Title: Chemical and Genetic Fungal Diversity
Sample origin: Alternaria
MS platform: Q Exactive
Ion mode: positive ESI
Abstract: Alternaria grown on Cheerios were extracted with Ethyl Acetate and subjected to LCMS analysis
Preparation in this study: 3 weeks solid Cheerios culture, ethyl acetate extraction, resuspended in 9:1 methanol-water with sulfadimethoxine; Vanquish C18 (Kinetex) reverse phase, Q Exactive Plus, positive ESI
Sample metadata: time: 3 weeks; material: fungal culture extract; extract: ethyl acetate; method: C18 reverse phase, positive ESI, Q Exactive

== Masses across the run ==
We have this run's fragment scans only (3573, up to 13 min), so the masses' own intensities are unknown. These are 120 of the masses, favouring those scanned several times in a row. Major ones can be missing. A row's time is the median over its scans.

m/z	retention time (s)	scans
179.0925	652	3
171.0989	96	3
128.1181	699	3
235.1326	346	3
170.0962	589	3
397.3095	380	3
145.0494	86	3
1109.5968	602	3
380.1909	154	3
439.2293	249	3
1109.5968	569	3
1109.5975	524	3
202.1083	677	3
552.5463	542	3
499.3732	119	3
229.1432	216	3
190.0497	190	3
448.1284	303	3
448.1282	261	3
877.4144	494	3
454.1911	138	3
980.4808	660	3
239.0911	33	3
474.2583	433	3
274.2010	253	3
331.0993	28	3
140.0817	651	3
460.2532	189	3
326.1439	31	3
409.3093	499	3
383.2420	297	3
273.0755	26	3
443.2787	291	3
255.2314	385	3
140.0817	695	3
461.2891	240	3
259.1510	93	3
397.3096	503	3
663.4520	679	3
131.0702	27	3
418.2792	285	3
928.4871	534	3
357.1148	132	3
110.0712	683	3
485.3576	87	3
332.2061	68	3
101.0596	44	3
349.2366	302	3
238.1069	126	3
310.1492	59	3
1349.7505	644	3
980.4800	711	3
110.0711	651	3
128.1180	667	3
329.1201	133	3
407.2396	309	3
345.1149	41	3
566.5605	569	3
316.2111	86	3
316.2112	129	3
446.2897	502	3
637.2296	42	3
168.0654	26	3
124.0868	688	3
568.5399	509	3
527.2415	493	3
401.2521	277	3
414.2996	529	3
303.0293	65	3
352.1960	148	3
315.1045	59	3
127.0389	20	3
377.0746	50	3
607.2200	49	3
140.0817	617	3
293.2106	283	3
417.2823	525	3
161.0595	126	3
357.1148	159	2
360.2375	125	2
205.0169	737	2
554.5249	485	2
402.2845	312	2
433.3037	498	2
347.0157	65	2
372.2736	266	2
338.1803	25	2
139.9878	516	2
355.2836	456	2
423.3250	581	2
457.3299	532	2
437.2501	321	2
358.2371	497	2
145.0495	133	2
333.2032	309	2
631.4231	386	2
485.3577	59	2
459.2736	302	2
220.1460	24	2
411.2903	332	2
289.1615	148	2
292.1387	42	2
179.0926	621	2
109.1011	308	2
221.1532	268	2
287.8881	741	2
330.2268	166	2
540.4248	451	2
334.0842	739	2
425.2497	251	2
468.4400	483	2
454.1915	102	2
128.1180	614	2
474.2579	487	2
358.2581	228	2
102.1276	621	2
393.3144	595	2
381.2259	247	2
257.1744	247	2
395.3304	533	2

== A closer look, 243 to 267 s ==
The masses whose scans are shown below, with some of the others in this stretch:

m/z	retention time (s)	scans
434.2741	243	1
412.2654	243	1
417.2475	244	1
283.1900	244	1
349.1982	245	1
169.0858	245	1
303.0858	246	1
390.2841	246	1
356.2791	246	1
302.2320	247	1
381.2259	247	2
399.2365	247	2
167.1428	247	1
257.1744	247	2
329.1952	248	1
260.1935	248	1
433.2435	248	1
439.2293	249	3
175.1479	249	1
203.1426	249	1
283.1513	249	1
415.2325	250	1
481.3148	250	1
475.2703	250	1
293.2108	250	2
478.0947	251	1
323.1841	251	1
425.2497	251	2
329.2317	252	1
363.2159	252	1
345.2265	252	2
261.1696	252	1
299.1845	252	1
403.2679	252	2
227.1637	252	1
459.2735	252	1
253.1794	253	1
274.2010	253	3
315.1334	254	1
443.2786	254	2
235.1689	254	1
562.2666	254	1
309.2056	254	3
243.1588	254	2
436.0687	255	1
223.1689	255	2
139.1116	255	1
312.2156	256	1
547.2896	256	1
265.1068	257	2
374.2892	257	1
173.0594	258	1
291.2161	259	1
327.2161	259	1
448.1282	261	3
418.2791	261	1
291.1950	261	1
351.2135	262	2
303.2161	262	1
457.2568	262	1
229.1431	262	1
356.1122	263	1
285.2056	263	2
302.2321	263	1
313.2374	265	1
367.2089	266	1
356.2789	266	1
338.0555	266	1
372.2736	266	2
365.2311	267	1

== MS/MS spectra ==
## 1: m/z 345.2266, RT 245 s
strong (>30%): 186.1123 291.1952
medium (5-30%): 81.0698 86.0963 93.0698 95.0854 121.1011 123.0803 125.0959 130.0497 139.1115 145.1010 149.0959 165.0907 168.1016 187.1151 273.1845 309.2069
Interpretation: Tentative composition C18H33O6+. Some main peaks are unassigned, so the spectrum may be mixed.

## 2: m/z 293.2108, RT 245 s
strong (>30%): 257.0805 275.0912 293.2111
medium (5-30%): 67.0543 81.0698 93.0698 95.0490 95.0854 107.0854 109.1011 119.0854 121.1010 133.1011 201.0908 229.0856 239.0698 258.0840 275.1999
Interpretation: The ion is C18H29O3+. Some main peaks are unassigned, so the spectrum may be mixed.

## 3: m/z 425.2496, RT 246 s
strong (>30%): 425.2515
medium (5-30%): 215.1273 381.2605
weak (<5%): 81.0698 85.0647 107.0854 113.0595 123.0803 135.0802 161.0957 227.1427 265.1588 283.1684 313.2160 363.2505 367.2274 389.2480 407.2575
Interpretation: Tentative composition C21H38NaO7+. Another ion of the same compound would help confirm this. Estimated probability 0.60.
Assigned peaks:
  81.0698: C6H9+
  85.0647: C5H9O+
  107.0854: C8H11+
  113.0595: C6H9O2+
  123.0803: C8H11O+
  135.0802: C9H11O+
  161.0957: C11H13O+
  215.1273: C11H19O4+
  227.1427: C16H19O+
  283.1684: C19H23O2+
  363.2505: C20H36NaO4+
  381.2605: C20H38NaO5+
  425.2515: precursor

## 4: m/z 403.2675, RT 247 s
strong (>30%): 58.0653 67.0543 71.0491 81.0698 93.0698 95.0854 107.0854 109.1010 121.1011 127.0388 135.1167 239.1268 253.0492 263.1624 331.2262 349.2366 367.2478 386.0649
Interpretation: Precursor loses 2 H2O to 367.2478, 3 H2O to 349.2366. Fragments with one fitting formula: 135.1167 C10H15+, 127.0388 C6H7O3+, 109.1010 C8H13+, 107.0854 C8H11+, 95.0854 C7H11+, 93.0698 C7H9+, 81.0698 C6H9+, 71.0491 C4H7O+, 67.0543 C5H7+, 58.0653 C3H8N+. No confident formula. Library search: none.

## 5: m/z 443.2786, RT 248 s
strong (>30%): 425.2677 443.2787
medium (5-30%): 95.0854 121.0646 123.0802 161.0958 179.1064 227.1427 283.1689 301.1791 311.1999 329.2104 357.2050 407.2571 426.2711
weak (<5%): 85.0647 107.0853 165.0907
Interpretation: The ion is C27H39O5+. Estimated probability 1.00.
Assigned peaks:
  85.0647: C5H9O+
  95.0854: C7H11+
  107.0853: C8H11+
  121.0646: C8H9O+
  123.0802: C8H11O+
  161.0958: C11H13O+
  165.0907: C10H13O2+
  179.1064: C11H15O2+
  227.1427: C16H19O+
  283.1689: C19H23O2+
  301.1791: C19H25O3+
  311.1999: C21H27O2+
  329.2104: C21H29O3+
  357.2050: C22H29O4+
  407.2571: C27H35O3+
  425.2677: C27H37O4+
  443.2787: precursor

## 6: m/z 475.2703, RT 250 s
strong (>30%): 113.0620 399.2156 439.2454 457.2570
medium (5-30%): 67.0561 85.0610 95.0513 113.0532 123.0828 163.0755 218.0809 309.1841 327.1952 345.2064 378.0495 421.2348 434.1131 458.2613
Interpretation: The ion is C27H39O7+. Estimated probability 0.99.
Assigned peaks:
  163.0755: C10H11O2+
  309.1841: C21H25O2+
  327.1952: C21H27O3+
  345.2064: C21H29O4+
  399.2156: C24H31O5+
  457.2570: C27H37O6+

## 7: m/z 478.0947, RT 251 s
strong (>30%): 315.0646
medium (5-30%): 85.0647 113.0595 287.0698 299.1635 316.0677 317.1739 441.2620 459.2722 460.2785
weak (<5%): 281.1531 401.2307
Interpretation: Fragments with one fitting formula: 113.0595 C6H9O2+, 85.0647 C5H9O+. No confident formula. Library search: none.

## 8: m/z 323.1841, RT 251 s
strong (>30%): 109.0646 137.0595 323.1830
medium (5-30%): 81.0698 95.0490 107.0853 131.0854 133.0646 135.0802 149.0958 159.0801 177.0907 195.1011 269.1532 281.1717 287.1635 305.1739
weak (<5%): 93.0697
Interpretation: The ion is C18H27O5+. Estimated probability 0.99.
Assigned peaks:
  81.0698: C6H9+
  93.0697: C7H9+
  95.0490: C6H7O+
  107.0853: C8H11+
  109.0646: C7H9O+
  131.0854: C10H11+
  133.0646: C9H9O+
  135.0802: C9H11O+
  137.0595: C8H9O2+
  149.0958: C10H13O+
  159.0801: C11H11O+
  177.0907: C11H13O2+
  195.1011: C11H15O3+
  269.1532: C18H21O2+
  287.1635: C18H23O3+
  305.1739: C18H25O4+
  323.1830: precursor

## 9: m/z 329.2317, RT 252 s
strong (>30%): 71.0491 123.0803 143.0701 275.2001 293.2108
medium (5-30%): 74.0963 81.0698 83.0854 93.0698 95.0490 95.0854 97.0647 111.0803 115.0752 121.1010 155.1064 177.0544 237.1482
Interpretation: A weak lead: FA 18:2;O3, C18H32O5, [M+H]+. Estimated probability 0.55.
Assigned peaks:
  71.0491: C4H7O+
  81.0698: C6H9+
  83.0854: C6H11+
  93.0698: C7H9+
  95.0490: C6H7O+
  95.0854: C7H11+
  97.0647: C6H9O+
  111.0803: C7H11O+
  115.0752: C6H11O2+
  123.0803: C8H11O+
  143.0701: C7H11O3+
  155.1064: C9H15O2+
  275.2001: C18H27O2+
  293.2108: C18H29O3+

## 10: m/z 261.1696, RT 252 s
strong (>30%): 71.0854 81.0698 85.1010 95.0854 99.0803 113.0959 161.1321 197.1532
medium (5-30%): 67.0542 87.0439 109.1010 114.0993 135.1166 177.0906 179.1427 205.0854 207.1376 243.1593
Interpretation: Tentative composition C13H25O5+. Estimated probability 0.80.
Possible structures for C13H24O5 [M+H]+ (probability):
  0.05 5-hydroxytridecanedioic acid, O=C(O)CCCCCCCC(O)CCCC(=O)O
  0.03 3-hydroxytridecanedioic acid, O=C(O)CCCCCCCCCC(O)CC(=O)O
  0.92 none of these
Assigned peaks:
  67.0542: C5H7+
  71.0854: C5H11+
  81.0698: C6H9+
  85.1010: C6H13+
  87.0439: C4H7O2+
  95.0854: C7H11+
  99.0803: C6H11O+
  109.1010: C8H13+
  113.0959: C7H13O+
  135.1166: C10H15+
  161.1321: C12H17+
  177.0906: C11H13O2+
  179.1427: C12H19O+
  197.1532: C12H21O2+
  207.1376: C13H19O2+
  243.1593: C13H23O4+

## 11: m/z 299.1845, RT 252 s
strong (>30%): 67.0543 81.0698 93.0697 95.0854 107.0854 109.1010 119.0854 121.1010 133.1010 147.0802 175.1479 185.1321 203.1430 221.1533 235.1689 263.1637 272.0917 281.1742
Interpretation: The ion is C16H27O5+. Estimated probability 1.00.
Assigned peaks:
  67.0543: C5H7+
  81.0698: C6H9+
  93.0697: C7H9+
  95.0854: C7H11+
  107.0854: C8H11+
  109.1010: C8H13+
  119.0854: C9H11+
  133.1010: C10H13+
  147.0802: C10H11O+
  175.1479: C13H19+
  185.1321: C14H17+
  203.1430: C14H19O+
  221.1533: C14H21O2+
  235.1689: C15H23O2+
  263.1637: C16H23O3+
  281.1742: C16H25O4+

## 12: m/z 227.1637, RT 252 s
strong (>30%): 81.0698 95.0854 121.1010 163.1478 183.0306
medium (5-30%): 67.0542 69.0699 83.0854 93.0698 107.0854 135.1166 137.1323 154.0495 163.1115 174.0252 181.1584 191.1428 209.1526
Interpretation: The ion is C13H23O3+. Estimated probability 1.00.
Assigned peaks:
  67.0542: C5H7+
  69.0699: C5H9+
  81.0698: C6H9+
  83.0854: C6H11+
  93.0698: C7H9+
  95.0854: C7H11+
  107.0854: C8H11+
  135.1166: C10H15+
  137.1323: C10H17+
  163.1115: C11H15O+
  163.1478: C12H19+
  181.1584: C12H21O+
  191.1428: C13H19O+
  209.1526: C13H21O2+

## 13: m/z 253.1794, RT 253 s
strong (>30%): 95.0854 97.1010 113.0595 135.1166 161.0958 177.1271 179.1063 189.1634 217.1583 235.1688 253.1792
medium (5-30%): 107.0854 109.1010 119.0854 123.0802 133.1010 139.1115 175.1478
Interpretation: Ion C15H25O3+, likely [M+H]+ of C15H24O3; structure open. Estimated probability 0.91.
Assigned peaks:
  95.0854: C7H11+
  97.1010: C7H13+
  107.0854: C8H11+
  109.1010: C8H13+
  113.0595: C6H9O2+
  119.0854: C9H11+
  123.0802: C8H11O+
  133.1010: C10H13+
  135.1166: C10H15+
  139.1115: C9H15O+
  175.1478: C13H19+
  177.1271: C12H17O+
  179.1063: C11H15O2+
  189.1634: C14H21+
  217.1583: C15H21O+
  235.1688: C15H23O2+
  253.1792: precursor

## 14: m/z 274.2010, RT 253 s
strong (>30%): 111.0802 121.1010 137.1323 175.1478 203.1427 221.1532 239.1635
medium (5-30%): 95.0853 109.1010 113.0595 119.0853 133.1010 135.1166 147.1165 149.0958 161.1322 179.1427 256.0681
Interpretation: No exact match. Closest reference: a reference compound, NC(CCCCCC(=O)O)CCCCC(=O)O ([M+H]+ 246.1700), shifted by +28.0313 (+C2H4). Formula C14H27NO4, [M+H]+. The formula is firmer than the structure.
Assigned peaks:
  95.0853: C7H11+
  109.1010: C8H13+
  111.0802: C7H11O+
  113.0595: C6H9O2+
  119.0853: C9H11+
  133.1010: C10H13+
  135.1166: C10H15+
  137.1323: C10H17+
  147.1165: C11H15+
  149.0958: C10H13O+
  161.1322: C12H17+
  175.1478: C13H19+
  179.1427: C12H19O+
  203.1427: C14H19O+
  221.1532: C14H21O2+
  239.1635: C14H23O3+

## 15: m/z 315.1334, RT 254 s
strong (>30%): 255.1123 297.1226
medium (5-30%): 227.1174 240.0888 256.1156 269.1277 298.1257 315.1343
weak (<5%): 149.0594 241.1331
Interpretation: Ion C17H19N2O4+, likely [M+H]+ of C17H18N2O4; structure open. Estimated probability 0.95.
Assigned peaks:
  149.0594: C9H9O2+
  227.1174: C14H15N2O+
  240.0888: C14H12N2O2+•
  241.1331: C15H17N2O+
  255.1123: C15H15N2O2+
  269.1277: C16H17N2O2+
  297.1226: C17H17N2O3+
  315.1343: precursor

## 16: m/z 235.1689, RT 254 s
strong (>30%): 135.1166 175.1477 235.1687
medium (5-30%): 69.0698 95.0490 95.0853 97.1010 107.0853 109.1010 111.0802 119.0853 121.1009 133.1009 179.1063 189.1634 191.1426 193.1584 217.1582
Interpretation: The ion is C15H23O2+. Estimated probability 1.00.
Assigned peaks:
  69.0698: C5H9+
  95.0490: C6H7O+
  95.0853: C7H11+
  97.1010: C7H13+
  107.0853: C8H11+
  109.1010: C8H13+
  111.0802: C7H11O+
  119.0853: C9H11+
  133.1009: C10H13+
  135.1166: C10H15+
  175.1477: C13H19+
  179.1063: C11H15O2+
  189.1634: C14H21+
  191.1426: C13H19O+
  193.1584: C13H21O+
  217.1582: C15H21O+
  235.1687: precursor

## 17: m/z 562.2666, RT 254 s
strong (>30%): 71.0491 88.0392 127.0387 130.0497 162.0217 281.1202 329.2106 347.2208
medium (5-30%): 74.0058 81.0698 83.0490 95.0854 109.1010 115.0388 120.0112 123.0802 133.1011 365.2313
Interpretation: Fragments with one fitting formula: 133.1011 C10H13+, 130.0497 C5H8NO3+, 127.0387 C6H7O3+, 123.0802 C8H11O+, 115.0388 C5H7O3+, 109.1010 C8H13+, 95.0854 C7H11+, 88.0392 C3H6NO2+, 83.0490 C5H7O+, 81.0698 C6H9+, 71.0491 C4H7O+. Tentative formulas, best first: C26H44NO10S+, score 0.26. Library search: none.

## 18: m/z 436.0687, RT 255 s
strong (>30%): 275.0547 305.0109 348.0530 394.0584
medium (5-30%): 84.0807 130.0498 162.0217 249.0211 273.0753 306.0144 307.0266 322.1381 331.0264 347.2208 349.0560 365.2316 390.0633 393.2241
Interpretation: Tentative composition C19H18NO9S+. Estimated probability 0.57.
Assigned peaks:
  84.0807: C5H10N+
  130.0498: C5H8NO3+
  162.0217: C5H8NO3S+
  249.0211: C12H9O4S+
  273.0753: C15H13O5+
  275.0547: C14H11O6+
  305.0109: C14H9O6S+
  307.0266: C14H11O6S+
  331.0264: C16H11O6S+
  348.0530: C16H14NO6S+
  390.0633: C18H16NO7S+
  394.0584: C17H16NO8S+

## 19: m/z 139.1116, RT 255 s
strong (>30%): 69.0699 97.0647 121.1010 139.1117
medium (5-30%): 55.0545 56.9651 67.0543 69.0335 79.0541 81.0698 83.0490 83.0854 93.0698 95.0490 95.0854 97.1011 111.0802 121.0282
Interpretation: The ion is C9H15O+. Estimated probability 1.00.
Assigned peaks:
  55.0545: C4H7+
  67.0543: C5H7+
  69.0335: C4H5O+
  69.0699: C5H9+
  79.0541: C6H7+
  81.0698: C6H9+
  83.0490: C5H7O+
  83.0854: C6H11+
  93.0698: C7H9+
  95.0490: C6H7O+
  95.0854: C7H11+
  97.0647: C6H9O+
  97.1011: C7H13+
  111.0802: C7H11O+
  139.1117: precursor

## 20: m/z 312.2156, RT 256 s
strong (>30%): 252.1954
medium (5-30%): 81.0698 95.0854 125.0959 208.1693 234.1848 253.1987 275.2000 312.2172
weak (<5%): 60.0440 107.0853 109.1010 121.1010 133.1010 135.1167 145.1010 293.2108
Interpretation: The ion is C17H30NO4+. A better scan would help confirm this. Estimated probability 0.94.
Assigned peaks:
  81.0698: C6H9+
  95.0854: C7H11+
  107.0853: C8H11+
  109.1010: C8H13+
  125.0959: C8H13O+
  133.1010: C10H13+
  135.1167: C10H15+
  145.1010: C11H13+
  208.1693: C13H22NO+
  234.1848: C15H24NO+
  252.1954: C15H26NO2+
  312.2172: precursor

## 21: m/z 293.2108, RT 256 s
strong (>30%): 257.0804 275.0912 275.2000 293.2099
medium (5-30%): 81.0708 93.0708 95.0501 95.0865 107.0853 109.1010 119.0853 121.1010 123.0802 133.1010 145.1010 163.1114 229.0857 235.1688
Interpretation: The ion is C18H29O3+. Estimated probability 0.98.
Assigned peaks:
  107.0853: C8H11+
  109.1010: C8H13+
  119.0853: C9H11+
  123.0802: C8H11O+
  133.1010: C10H13+
  145.1010: C11H13+
  163.1114: C11H15O+
  235.1688: C15H23O2+
  275.2000: C18H27O2+
  293.2099: precursor

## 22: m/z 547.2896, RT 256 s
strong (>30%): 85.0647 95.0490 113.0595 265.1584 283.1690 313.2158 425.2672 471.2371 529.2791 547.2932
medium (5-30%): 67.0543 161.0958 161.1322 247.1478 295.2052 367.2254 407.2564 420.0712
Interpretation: The ion is C30H43O9+. Estimated probability 0.93.
Assigned peaks:
  67.0543: C5H7+
  85.0647: C5H9O+
  95.0490: C6H7O+
  113.0595: C6H9O2+
  161.0958: C11H13O+
  161.1322: C12H17+
  247.1478: C19H19+
  265.1584: C19H21O+
  283.1690: C19H23O2+
  295.2052: C21H27O+
  313.2158: C21H29O2+
  367.2254: C24H31O3+
  407.2564: C27H35O3+
  425.2672: C27H37O4+
  471.2371: C27H35O7+
  529.2791: C30H41O8+
  547.2932: precursor

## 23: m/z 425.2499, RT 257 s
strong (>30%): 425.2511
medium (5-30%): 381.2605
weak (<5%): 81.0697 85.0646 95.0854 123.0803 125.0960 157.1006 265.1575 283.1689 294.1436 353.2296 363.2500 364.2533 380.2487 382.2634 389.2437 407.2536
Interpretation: Ion C21H38NaO7+, likely [M+Na]+ of C21H38O7; structure open. Another ion of the same compound would help confirm this. Estimated probability 0.71.
Assigned peaks:
  81.0697: C6H9+
  85.0646: C5H9O+
  95.0854: C7H11+
  123.0803: C8H11O+
  125.0960: C8H13O+
  157.1006: C12H13+
  283.1689: C19H23O2+
  353.2296: C18H34NaO5+
  363.2500: C20H36NaO4+
  381.2605: C20H38NaO5+
  425.2511: precursor

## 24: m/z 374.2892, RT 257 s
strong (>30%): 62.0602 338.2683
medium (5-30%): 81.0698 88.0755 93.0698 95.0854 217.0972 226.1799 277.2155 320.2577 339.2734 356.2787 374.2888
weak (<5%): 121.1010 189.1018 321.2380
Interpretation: Ion C20H40NO5+, likely [M+H]+ of C20H39NO5; structure open. Estimated probability 0.97.
Assigned peaks:
  62.0602: C2H8NO+
  81.0698: C6H9+
  88.0755: C4H10NO+
  93.0698: C7H9+
  95.0854: C7H11+
  226.1799: C13H24NO2+
  277.2155: C18H29O2+
  320.2577: C20H34NO2+
  338.2683: C20H36NO3+
  356.2787: C20H38NO4+
  374.2888: precursor

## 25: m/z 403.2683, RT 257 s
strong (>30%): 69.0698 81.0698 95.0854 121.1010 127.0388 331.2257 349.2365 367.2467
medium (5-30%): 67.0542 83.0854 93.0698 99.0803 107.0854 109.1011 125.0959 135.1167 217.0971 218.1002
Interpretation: Appears at about the same time as scan 23, and together they fit one molecule, C21H38O7, as [M+Na]+ there and [M+H]+ here. Going by this scan only: Precursor loses 2 H2O to 367.2467, 3 H2O to 349.2365. Fragments with one fitting formula: 135.1167 C10H15+, 127.0388 C6H7O3+, 125.0959 C8H13O+, 109.1011 C8H13+, 107.0854 C8H11+, 99.0803 C6H11O+, 95.0854 C7H11+, 93.0698 C7H9+, 83.0854 C6H11+, 81.0698 C6H9+, 69.0698 C5H9+, 67.0542 C5H7+. No confident formula. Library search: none.

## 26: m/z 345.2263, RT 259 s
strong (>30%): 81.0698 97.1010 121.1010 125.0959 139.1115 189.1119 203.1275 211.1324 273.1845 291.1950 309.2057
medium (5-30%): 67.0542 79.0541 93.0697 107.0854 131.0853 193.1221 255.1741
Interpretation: Ion C18H33O6+, likely [M+H]+ of C18H32O6; structure open. Estimated probability 0.98.
Possible structures for C18H32O6 [M+H]+ (probability):
  0.13 delta14-9-PhytoF, CCC(O)C=CC(O)C1CC(O)C(CCCCCCCC(=O)O)O1
  0.08 FA 18:2+4O, CCC(O)C1CC(O)C(C=CC(O)CCCCCCCC(=O)O)O1
  0.06 delta10-13-PhytoF, CCC1OC(C(O)C=CC(O)CCCCCCCC(=O)O)CC1O
  0.04 delta14-10-PhytoF, CCC(O)C=CC1OC(C(O)CCCCCCCC(=O)O)CC1O
  0.69 none of these
Assigned peaks:
  67.0542: C5H7+
  79.0541: C6H7+
  81.0698: C6H9+
  93.0697: C7H9+
  97.1010: C7H13+
  107.0854: C8H11+
  125.0959: C8H13O+
  131.0853: C10H11+
  139.1115: C9H15O+
  189.1119: C9H17O4+
  203.1275: C10H19O4+
  211.1324: C12H19O3+
  255.1741: C18H23O+
  273.1845: C18H25O2+
  291.1950: C18H27O3+
  309.2057: C18H29O4+

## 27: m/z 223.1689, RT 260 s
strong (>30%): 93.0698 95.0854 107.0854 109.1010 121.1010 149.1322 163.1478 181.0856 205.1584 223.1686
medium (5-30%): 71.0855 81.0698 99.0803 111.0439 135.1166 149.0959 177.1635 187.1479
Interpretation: The ion is C14H23O2+. Estimated probability 1.00.
Assigned peaks:
  71.0855: C5H11+
  81.0698: C6H9+
  93.0698: C7H9+
  95.0854: C7H11+
  99.0803: C6H11O+
  107.0854: C8H11+
  109.1010: C8H13+
  111.0439: C6H7O2+
  135.1166: C10H15+
  149.0959: C10H13O+
  149.1322: C11H17+
  163.1478: C12H19+
  177.1635: C13H21+
  187.1479: C14H19+
  205.1584: C14H21O+
  223.1686: precursor

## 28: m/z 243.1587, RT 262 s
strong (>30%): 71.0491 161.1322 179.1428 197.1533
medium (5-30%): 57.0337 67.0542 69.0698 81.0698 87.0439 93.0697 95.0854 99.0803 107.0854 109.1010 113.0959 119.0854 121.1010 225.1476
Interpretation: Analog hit: Dodecanedioic acid | O=C(O)CCCCCCCCCCC(=O)O | [M+H]+ | delta +12.0000 | +C. Formula C13H22O4, [M+H]+. Treat the relationship as a lead only.
Assigned peaks:
  57.0337: C3H5O+
  67.0542: C5H7+
  69.0698: C5H9+
  71.0491: C4H7O+
  81.0698: C6H9+
  93.0697: C7H9+
  95.0854: C7H11+
  99.0803: C6H11O+
  107.0854: C8H11+
  109.1010: C8H13+
  119.0854: C9H11+
  161.1322: C12H17+
  179.1428: C12H19O+
  197.1533: C12H21O2+
  225.1476: C13H21O3+

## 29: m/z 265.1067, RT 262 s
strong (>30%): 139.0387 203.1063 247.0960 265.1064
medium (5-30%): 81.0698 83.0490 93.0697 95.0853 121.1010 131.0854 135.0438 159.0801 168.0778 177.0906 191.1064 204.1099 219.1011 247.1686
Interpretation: The ion is C14H17O5+. Estimated probability 1.00.
Assigned peaks:
  81.0698: C6H9+
  83.0490: C5H7O+
  93.0697: C7H9+
  95.0853: C7H11+
  131.0854: C10H11+
  135.0438: C8H7O2+
  139.0387: C7H7O3+
  159.0801: C11H11O+
  168.0778: C9H12O3+•
  177.0906: C11H13O2+
  191.1064: C12H15O2+
  203.1063: C13H15O2+
  219.1011: C13H15O3+
  247.0960: C14H15O4+
  265.1064: precursor

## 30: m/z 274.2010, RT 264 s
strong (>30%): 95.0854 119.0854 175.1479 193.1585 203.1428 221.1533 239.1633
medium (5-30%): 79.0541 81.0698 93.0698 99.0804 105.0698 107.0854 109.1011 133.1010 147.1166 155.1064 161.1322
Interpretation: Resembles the [M+H]+ spectrum of a known compound (NC(CCCCCC(=O)O)CCCCC(=O)O, m/z 246.1700); the precursor differs by +C2H4. Likely C14H27NO4, observed as [M+H]+. Treat the relationship as a lead only.
Assigned peaks:
  79.0541: C6H7+
  81.0698: C6H9+
  93.0698: C7H9+
  95.0854: C7H11+
  99.0804: C6H11O+
  105.0698: C8H9+
  107.0854: C8H11+
  109.1011: C8H13+
  119.0854: C9H11+
  133.1010: C10H13+
  147.1166: C11H15+
  155.1064: C9H15O2+
  161.1322: C12H17+
  175.1479: C13H19+
  193.1585: C13H21O+
  203.1428: C14H19O+
  221.1533: C14H21O2+
  239.1633: C14H23O3+

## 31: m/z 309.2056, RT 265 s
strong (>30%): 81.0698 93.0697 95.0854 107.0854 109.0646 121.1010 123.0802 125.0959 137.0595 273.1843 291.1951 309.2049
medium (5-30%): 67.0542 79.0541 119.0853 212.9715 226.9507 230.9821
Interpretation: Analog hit: FA 18:2;O3 | [M+H-2H2O]+ | delta +15.9949 | +O. Ion formula C18H29O4+. Treat the relationship as a lead only.
Assigned peaks:
  67.0542: C5H7+
  79.0541: C6H7+
  81.0698: C6H9+
  93.0697: C7H9+
  95.0854: C7H11+
  107.0854: C8H11+
  109.0646: C7H9O+
  119.0853: C9H11+
  123.0802: C8H11O+
  125.0959: C8H13O+
  137.0595: C8H9O2+
  273.1843: C18H25O2+
  291.1951: C18H27O3+
  309.2049: precursor

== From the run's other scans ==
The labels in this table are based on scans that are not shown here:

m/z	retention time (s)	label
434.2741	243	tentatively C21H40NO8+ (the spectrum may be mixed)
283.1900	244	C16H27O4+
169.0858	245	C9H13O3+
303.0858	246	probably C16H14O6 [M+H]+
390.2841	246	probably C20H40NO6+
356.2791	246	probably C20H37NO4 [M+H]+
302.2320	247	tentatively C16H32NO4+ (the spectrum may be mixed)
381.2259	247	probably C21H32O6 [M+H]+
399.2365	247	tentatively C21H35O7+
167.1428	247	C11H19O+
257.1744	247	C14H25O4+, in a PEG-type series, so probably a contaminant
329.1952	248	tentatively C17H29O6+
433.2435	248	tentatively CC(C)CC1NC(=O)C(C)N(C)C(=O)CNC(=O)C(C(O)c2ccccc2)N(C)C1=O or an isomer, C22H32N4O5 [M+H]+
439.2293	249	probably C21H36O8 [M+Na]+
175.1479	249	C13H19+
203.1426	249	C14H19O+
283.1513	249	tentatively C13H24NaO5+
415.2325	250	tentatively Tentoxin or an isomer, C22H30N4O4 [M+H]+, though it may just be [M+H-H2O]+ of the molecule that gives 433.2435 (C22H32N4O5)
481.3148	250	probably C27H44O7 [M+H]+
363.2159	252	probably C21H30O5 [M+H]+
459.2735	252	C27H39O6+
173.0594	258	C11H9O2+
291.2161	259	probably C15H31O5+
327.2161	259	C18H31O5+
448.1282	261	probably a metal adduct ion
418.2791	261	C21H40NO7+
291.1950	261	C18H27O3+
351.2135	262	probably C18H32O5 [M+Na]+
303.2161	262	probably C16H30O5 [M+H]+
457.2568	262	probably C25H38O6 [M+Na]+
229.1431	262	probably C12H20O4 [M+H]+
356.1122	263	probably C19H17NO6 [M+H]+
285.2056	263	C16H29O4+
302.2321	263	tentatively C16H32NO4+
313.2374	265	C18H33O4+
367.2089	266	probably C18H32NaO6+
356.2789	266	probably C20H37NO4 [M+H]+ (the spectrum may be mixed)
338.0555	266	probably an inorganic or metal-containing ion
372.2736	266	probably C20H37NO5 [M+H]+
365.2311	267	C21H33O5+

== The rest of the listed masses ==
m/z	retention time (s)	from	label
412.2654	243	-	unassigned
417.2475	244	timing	probably [M+H]+ of the molecule that gives 439.2293 (C21H36O8)
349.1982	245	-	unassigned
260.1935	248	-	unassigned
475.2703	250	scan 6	C27H39O7+
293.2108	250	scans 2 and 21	probably C18H29O3+ (the spectrum may be mixed)
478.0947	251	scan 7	unassigned
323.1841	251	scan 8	C18H27O5+
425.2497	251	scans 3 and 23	probably C21H38O7 [M+Na]+
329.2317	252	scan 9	tentatively FA 18:2;O3, C18H32O5 [M+H]+
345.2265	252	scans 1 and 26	probably C18H32O6 [M+H]+, in a PEG-type series, so probably a contaminant
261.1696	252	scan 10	tentatively C13H25O5+
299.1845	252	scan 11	C16H27O5+
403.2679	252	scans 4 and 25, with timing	probably [M+H]+ of the molecule that gives 425.2497 (C21H38O7)
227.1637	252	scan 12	C13H23O3+
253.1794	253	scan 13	probably C15H24O3 [M+H]+
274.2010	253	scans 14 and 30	probably C14H27NO4 [M+H]+
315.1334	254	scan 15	probably C17H18N2O4 [M+H]+
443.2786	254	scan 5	C27H39O5+
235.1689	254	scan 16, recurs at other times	C15H23O2+ (perhaps background, or a peak's tail)
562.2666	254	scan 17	unassigned
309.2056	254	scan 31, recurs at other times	C18H29O4+ (perhaps background, or a peak's tail)
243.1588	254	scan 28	probably C13H22O4 [M+H]+
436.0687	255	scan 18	tentatively C19H18NO9S+
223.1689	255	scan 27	C14H23O2+
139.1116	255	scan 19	C9H15O+
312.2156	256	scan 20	probably C17H30NO4+
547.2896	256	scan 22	C30H43O9+
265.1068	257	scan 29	C14H17O5+
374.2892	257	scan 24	probably C20H39NO5 [M+H]+

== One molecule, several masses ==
- At 249 s, 2 masses probably come from one molecule, C21H36O8: 439.2293 [M+Na]+ and 417.2475 [M+H]+.
- At 251 s, 2 masses probably come from one molecule, C21H38O7: 425.2497 [M+Na]+ and 403.2679 [M+H]+.